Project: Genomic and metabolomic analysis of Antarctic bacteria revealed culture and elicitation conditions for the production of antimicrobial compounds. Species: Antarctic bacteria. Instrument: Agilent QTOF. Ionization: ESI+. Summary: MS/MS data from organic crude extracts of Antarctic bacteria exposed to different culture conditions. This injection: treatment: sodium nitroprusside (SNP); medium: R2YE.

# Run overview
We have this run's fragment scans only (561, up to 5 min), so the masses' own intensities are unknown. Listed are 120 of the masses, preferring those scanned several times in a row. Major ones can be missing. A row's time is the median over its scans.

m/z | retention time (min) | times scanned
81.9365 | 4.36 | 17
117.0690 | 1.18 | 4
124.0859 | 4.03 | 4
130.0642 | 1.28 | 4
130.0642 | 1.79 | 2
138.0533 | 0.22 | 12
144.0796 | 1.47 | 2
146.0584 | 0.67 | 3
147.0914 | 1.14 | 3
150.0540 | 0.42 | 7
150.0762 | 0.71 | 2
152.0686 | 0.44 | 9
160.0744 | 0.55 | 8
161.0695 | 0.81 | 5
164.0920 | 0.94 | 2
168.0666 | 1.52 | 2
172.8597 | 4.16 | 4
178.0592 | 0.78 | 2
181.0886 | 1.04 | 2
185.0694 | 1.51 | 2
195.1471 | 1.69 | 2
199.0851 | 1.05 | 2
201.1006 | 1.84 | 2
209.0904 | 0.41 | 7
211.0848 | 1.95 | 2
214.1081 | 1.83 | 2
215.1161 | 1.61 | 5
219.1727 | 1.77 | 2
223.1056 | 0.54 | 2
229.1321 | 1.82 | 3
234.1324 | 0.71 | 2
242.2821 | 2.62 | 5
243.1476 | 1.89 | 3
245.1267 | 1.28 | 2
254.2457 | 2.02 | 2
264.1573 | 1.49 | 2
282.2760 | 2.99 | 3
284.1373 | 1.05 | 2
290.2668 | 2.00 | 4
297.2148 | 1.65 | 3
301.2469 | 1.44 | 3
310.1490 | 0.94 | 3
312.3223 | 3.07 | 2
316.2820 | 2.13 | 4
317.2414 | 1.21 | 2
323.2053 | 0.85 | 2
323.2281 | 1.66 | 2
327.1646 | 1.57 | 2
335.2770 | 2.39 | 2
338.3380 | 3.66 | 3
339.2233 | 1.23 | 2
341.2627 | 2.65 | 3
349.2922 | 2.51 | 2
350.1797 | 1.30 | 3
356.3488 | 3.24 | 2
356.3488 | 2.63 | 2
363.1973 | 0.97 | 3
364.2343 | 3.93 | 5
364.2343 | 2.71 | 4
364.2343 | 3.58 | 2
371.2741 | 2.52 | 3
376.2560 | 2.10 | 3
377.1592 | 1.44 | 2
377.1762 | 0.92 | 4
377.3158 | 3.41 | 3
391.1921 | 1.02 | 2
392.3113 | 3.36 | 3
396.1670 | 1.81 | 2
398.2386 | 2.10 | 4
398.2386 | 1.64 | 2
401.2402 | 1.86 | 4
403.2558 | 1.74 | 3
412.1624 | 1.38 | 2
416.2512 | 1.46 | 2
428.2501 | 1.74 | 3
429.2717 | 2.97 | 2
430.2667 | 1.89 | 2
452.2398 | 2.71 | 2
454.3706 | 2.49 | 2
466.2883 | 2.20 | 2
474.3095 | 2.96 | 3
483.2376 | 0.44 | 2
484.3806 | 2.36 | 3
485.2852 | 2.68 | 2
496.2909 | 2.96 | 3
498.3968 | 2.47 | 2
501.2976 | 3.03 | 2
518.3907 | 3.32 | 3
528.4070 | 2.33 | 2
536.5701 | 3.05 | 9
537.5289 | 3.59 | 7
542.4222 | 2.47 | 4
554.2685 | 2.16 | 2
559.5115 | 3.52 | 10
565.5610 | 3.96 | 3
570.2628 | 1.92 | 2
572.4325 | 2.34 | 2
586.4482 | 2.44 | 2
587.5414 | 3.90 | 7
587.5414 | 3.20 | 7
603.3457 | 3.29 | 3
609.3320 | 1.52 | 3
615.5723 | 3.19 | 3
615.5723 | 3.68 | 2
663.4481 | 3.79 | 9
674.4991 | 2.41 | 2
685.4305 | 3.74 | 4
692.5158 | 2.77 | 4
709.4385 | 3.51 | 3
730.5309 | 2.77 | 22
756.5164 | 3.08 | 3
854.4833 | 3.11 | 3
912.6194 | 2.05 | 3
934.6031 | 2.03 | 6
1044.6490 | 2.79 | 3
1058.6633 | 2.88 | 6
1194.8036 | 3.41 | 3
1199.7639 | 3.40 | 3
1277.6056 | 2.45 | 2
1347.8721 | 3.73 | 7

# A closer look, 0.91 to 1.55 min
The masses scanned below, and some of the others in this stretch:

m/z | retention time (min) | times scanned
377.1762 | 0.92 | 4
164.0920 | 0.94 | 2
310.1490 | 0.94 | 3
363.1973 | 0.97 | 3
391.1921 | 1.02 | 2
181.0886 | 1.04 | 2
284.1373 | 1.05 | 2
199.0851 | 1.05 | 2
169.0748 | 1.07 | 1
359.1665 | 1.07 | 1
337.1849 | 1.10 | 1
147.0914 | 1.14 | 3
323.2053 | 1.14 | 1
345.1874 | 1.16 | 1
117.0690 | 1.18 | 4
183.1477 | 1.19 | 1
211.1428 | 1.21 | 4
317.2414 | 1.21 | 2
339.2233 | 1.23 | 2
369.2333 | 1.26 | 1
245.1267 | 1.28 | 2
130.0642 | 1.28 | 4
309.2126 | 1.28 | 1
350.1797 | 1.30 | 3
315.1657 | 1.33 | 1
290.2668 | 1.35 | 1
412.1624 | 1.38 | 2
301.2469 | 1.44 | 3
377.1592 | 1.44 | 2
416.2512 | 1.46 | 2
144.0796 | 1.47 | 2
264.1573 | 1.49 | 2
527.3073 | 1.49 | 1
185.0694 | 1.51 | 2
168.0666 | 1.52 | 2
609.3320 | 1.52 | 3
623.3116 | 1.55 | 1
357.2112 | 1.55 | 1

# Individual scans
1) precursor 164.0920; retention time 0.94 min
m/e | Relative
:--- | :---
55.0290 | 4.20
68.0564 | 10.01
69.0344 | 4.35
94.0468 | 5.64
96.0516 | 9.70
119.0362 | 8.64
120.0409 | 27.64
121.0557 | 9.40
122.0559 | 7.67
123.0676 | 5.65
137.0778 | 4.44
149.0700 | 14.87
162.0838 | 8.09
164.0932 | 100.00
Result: Composition C7H10N5+; not identified further.

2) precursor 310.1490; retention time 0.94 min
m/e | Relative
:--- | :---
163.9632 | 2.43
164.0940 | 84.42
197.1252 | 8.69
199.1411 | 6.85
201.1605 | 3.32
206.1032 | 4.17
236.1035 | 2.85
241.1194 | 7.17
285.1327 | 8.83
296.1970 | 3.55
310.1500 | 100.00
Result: Ion formula probably C13H20N5O4+. A better scan would help confirm this.
Peaks:
  m/z 206.1032 C9H12N5O+
  m/z 241.1194 C11H17N2O4+ (C2H3N3 lost)
  m/z 310.1500 precursor

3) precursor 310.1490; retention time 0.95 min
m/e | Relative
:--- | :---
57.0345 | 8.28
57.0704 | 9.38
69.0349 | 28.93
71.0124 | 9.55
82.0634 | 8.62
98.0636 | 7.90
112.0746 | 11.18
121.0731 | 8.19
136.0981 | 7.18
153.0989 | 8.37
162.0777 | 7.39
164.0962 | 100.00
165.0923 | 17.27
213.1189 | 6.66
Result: Ion formula probably C13H20N5O4+. Much of the strong signal is not assigned to this ion.

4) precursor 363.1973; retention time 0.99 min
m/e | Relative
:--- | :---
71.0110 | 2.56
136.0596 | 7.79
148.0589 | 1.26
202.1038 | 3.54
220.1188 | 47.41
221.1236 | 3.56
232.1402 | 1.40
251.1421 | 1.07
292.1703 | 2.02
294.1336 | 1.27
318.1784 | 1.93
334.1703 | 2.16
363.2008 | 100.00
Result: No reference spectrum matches. No formula scored well. By mass alone: 71.0110 C3H3O2+.

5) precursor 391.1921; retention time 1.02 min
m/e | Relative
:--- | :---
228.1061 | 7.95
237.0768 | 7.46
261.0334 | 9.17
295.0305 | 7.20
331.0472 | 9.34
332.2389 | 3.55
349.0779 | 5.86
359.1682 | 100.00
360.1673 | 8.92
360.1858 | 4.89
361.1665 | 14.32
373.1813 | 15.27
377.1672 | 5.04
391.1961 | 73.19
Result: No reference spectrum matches. Ranked ion formulas (unconfirmed): C23H24FN4O+, score 0.91. Top candidate: [M+H]+ of C23H23FN4O. If C23H24FN4O+: assigned product ions: 373.1813 C23H22FN4+, 359.1682 C22H20FN4+, 237.0768 C13H9N4O+. Losses from the precursor: H2O to 373.1813, CH4O to 359.1682.

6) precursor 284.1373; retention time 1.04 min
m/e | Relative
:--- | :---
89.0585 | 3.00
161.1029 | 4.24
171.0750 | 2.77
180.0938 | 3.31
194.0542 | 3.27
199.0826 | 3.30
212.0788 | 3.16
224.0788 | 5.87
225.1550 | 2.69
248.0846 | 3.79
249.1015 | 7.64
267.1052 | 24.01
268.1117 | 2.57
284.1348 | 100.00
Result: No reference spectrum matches. No formula scored well. Losses from the precursor: H2O + NH3 to 249.1015. By mass alone: 89.0585 C4H9O2+.

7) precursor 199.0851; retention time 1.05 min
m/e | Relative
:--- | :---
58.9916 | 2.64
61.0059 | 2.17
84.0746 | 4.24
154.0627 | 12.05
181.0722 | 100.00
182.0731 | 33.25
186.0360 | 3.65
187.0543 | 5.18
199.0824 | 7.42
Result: Composition C12H11N2O+; not identified further. A better scan would help confirm this.

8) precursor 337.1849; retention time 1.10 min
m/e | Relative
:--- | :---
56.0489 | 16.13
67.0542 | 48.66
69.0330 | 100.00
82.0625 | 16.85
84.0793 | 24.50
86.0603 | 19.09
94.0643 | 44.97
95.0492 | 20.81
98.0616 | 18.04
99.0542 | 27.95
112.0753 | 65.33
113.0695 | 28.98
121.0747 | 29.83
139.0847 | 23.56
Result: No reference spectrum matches. Ranked ion formulas (unconfirmed): C16H25N4O4+, score 0.12. By mass alone: 86.0603 C4H8NO+, 84.0793 C5H10N+, 67.0542 C5H7+, 56.0489 C3H6N+.

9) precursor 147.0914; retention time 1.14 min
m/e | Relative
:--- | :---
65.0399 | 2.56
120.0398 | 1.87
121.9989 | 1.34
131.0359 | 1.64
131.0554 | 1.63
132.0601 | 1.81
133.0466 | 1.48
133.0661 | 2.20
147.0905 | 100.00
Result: Tentatively Dimethylbenzimidazole, Cc1cc2nc[nH]c2cc1C (C9H10N2, [M+H]+).

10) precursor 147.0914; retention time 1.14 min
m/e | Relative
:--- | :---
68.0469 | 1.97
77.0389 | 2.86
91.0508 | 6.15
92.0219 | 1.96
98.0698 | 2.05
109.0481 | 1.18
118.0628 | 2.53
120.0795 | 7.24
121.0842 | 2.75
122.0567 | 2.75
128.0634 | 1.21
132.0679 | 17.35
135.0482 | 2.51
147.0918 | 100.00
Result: C9H11N2+; most likely C9H10N2 as [M+H]+. No structure assigned.
Ranked candidates for C9H10N2 [M+H]+:
  0.33 Dimethylbenzimidazole, Cc1cc2nc[nH]c2cc1C
  0.67 not listed
Peaks:
  m/z 77.0389 C6H5+ (C3H6N2 lost)
  m/z 120.0795 C8H10N+ (HCN lost)
  m/z 147.0918 precursor

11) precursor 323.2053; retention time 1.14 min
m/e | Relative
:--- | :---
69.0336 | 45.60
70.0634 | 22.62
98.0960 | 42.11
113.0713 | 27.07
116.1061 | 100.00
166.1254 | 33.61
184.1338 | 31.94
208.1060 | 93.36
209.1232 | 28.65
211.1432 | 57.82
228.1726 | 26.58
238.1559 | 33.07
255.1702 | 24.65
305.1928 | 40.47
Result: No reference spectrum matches. Ranked ion formulas (unconfirmed): C16H27N4O3+, score 0.20. Losses from the precursor: H2O to 305.1928. By mass alone: 113.0713 C5H9N2O+, 98.0960 C6H12N+, 70.0634 C4H8N+.

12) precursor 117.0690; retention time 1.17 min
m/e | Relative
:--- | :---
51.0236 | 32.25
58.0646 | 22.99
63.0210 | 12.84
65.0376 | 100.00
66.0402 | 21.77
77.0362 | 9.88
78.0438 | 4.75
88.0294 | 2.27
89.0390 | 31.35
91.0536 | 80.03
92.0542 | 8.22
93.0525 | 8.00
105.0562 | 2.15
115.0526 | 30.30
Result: Composition C9H9+; not identified further.
Peaks:
  m/z 51.0236 C4H3+ (C5H6 lost)
  m/z 65.0376 C5H5+ (C4H4 lost)
  m/z 89.0390 C7H5+ (C2H4 lost)
  m/z 91.0536 C7H7+ (C2H2 lost)

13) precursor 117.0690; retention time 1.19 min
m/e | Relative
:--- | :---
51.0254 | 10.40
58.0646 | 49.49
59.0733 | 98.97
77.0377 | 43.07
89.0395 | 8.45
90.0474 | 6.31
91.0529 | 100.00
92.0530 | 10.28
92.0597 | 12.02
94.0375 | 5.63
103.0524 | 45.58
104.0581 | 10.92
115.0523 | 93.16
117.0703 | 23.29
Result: Composition C9H9+; not identified further. Much of the strong signal is not assigned to this ion.

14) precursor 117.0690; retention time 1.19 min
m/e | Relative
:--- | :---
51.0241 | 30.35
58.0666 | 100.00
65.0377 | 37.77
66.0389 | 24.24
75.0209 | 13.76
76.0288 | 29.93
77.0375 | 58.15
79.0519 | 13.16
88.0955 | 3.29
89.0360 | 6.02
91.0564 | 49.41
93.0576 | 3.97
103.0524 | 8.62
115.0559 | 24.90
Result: Ion formula probably C9H9+. A better scan would help confirm this. Much of the strong signal is not assigned to this ion.

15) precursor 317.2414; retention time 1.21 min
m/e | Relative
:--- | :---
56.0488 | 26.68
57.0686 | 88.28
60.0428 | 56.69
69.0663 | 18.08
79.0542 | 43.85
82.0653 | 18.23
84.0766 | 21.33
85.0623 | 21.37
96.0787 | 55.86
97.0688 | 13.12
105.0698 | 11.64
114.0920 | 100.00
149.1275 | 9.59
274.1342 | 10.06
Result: C16H33N2O4+; most likely C16H32N2O4 as [M+H]+. No structure assigned. A better scan would help confirm this.
Peaks:
  m/z 56.0488 C3H6N+
  m/z 57.0686 C4H9+
  m/z 60.0428 C2H6NO+
  m/z 79.0542 C6H7+
  m/z 82.0653 C5H8N+
  m/z 105.0698 C8H9+
  m/z 114.0920 C6H12NO+
  m/z 149.1275 C6H17N2O2+

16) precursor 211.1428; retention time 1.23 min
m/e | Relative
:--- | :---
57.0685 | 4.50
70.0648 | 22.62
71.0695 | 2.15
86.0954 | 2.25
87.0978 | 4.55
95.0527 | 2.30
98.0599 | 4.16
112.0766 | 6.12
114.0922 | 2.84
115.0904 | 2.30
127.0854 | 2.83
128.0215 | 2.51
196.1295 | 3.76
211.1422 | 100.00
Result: C11H19N2O2+; most likely C11H18N2O2 as [M+H]+. No structure assigned.
Ranked candidates for C11H18N2O2 [M+H]+:
  0.33 Cyclo(proline-leucine), CC(C)CC1NC(=O)C2CCCN2C1=O
  0.67 not listed
Peaks:
  m/z 57.0685 C4H9+
  m/z 70.0648 C4H8N+
  m/z 86.0954 C5H12N+
  m/z 98.0599 C5H8NO+
  m/z 112.0766 C6H10NO+ (C5H9NO lost)
  m/z 114.0922 C6H12NO+ (C5H7NO lost)
  m/z 127.0854 C6H11N2O+ (C5H8O lost)
  m/z 211.1422 precursor

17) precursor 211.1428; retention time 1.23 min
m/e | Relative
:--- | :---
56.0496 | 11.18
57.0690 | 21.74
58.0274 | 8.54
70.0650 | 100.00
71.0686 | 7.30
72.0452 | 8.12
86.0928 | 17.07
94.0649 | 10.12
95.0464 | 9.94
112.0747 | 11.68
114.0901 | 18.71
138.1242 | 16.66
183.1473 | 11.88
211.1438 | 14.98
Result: Level 3: C11H18N2O2 | [M+H]+ | Cyclo(proline-leucine) or isomer | CC(C)CC1NC(=O)C2CCCN2C1=O.
Peaks:
  m/z 70.0650 C4H8N+
  m/z 72.0452 C3H6NO+
  m/z 114.0901 C6H12NO+ (C5H7NO lost)
  m/z 183.1473 C10H19N2O+ (CO lost)
  m/z 211.1438 precursor

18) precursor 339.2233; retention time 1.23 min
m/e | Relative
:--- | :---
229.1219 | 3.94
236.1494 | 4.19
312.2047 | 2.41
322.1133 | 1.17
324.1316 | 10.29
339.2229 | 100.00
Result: Appears at about the same time as scan 15, and the two masses fit one molecule, C16H32N2O4, as [M+H]+ there and [M+Na]+ here. So this ion is probably C16H32N2NaO4+.

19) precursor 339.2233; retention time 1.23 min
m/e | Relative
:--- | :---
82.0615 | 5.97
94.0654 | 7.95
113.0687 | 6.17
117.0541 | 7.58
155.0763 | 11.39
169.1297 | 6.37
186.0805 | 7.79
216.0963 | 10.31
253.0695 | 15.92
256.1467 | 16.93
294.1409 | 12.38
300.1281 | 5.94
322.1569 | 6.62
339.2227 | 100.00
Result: Elutes with scan 15, and the two masses fit one molecule, C16H32N2O4, as [M+H]+ there and [M+Na]+ here. That would make the ion C16H32N2NaO4+.

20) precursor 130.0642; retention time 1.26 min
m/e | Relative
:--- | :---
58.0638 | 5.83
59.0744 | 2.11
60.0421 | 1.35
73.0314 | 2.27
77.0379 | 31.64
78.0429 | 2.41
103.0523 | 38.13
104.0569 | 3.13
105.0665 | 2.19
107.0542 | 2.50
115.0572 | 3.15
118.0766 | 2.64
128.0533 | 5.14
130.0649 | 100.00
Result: Composition C9H8N+; not identified further. A better scan would help confirm this.
Peaks:
  m/z 77.0379 C6H5+ (C3H3N lost)
  m/z 103.0523 C8H7+ (HCN lost)
  m/z 130.0649 precursor

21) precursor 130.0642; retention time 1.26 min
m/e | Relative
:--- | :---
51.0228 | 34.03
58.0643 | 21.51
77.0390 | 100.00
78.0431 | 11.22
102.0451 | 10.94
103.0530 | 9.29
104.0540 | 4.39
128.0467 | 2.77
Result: Composition C9H8N+; not identified further.
Peaks:
  m/z 51.0228 C4H3+ (C5H5N lost)
  m/z 77.0390 C6H5+ (C3H3N lost)
  m/z 103.0530 C8H7+ (HCN lost)

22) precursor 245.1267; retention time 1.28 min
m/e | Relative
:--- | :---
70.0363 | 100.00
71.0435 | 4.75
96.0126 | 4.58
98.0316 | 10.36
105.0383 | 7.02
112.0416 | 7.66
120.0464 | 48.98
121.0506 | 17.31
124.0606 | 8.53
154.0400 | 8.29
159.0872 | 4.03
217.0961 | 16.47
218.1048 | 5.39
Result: Ion formula probably C14H17N2O2+. A better scan would help confirm this.

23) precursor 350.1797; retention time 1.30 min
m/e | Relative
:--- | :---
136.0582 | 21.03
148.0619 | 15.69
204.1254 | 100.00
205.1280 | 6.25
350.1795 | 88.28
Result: C16H24N5O4+; most likely C16H23N5O4 as [M+H]+. No structure assigned.
Peaks:
  m/z 148.0619 C6H6N5+
  m/z 350.1795 precursor

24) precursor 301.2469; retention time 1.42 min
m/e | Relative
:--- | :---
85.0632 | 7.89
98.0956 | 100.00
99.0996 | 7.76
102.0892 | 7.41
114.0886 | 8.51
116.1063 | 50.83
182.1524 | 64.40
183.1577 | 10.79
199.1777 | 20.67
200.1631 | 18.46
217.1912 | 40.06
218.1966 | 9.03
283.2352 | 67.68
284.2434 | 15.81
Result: C16H33N2O3+; most likely C16H32N2O3 as [M+H]+. No structure assigned.
Peaks:
  m/z 85.0632 C5H9O+
  m/z 98.0956 C6H12N+
  m/z 116.1063 C6H14NO+
  m/z 182.1524 C11H20NO+
  m/z 200.1631 C11H22NO2+
  m/z 217.1912 C11H25N2O2+ (C5H8O lost)
  m/z 283.2352 C16H31N2O2+ (H2O lost)

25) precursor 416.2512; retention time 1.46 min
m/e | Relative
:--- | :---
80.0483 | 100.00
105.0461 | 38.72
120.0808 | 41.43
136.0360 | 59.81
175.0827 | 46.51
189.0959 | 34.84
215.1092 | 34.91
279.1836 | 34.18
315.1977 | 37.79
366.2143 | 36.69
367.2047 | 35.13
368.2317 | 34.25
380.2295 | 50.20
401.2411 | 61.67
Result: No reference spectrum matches. No formula scored well. Losses from the precursor: 2 H2O to 380.2295. By mass alone: 120.0808 C8H10N+.

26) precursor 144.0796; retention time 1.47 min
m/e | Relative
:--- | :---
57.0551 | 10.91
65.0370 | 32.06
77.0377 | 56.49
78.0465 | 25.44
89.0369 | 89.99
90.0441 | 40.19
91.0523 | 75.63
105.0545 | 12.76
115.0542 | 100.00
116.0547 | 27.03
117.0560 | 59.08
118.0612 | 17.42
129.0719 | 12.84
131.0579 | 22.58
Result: Composition C10H10N+; not identified further.
Peaks:
  m/z 65.0370 C5H5+ (C5H5N lost)
  m/z 77.0377 C6H5+ (C4H5N lost)
  m/z 89.0369 C7H5+ (C3H5N lost)
  m/z 91.0523 C7H7+ (C3H3N lost)
  m/z 115.0542 C9H7+ (CH3N lost)

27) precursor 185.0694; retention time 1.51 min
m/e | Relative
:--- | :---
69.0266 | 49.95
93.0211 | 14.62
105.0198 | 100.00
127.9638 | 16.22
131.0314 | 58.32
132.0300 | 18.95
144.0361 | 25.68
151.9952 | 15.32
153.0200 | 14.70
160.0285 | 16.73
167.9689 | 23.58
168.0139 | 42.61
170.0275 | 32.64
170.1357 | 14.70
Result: Composition C11H9N2O+; not identified further. A better scan would help confirm this.

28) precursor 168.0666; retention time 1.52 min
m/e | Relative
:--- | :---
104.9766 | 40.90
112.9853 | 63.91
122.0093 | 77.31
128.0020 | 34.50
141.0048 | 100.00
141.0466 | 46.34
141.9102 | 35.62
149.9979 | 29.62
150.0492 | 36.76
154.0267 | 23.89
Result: Ion formula probably C8H10NO3+. A better scan would help confirm this.

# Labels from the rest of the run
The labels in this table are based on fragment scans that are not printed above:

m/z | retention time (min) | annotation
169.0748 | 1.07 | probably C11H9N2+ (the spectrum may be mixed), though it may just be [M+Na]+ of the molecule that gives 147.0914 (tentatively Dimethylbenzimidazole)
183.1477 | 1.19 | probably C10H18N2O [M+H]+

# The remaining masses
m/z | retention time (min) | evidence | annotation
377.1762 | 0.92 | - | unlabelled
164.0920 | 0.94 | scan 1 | probably C7H10N5+
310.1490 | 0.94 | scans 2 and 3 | tentatively C13H20N5O4+
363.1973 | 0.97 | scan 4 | unlabelled
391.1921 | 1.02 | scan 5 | unlabelled
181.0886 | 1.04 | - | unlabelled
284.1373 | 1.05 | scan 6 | unlabelled
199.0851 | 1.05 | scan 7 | probably C12H11N2O+
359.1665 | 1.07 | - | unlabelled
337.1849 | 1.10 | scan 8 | unlabelled
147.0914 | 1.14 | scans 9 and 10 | tentatively Dimethylbenzimidazole, C9H10N2 [M+H]+
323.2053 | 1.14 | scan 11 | unlabelled
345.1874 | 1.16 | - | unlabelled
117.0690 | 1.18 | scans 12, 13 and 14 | C9H9+
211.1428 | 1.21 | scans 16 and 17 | tentatively Cyclo(proline-leucine) or an isomer, C11H18N2O2 [M+H]+
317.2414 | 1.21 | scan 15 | probably C16H32N2O4 [M+H]+
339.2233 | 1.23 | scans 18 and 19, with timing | probably [M+Na]+ of the molecule that gives 317.2414 (C16H32N2O4)
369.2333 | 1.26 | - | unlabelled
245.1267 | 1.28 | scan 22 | tentatively C14H17N2O2+
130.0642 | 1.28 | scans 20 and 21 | probably C9H8N+
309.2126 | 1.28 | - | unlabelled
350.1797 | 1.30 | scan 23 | probably C16H23N5O4 [M+H]+
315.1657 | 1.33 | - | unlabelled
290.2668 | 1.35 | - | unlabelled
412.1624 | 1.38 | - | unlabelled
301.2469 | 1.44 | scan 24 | probably C16H32N2O3 [M+H]+
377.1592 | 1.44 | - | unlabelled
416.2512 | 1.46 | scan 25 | unlabelled
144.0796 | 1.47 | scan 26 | C10H10N+
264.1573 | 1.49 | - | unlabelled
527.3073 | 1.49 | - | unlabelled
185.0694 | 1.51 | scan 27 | probably C11H9N2O+
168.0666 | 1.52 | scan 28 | tentatively C8H10NO3+
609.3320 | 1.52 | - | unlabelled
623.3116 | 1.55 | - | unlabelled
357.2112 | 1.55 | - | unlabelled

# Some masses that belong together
- At 1.21 min, 2 masses probably come from one molecule, C16H32N2O4: 317.2414 [M+H]+ and 339.2233 [M+Na]+.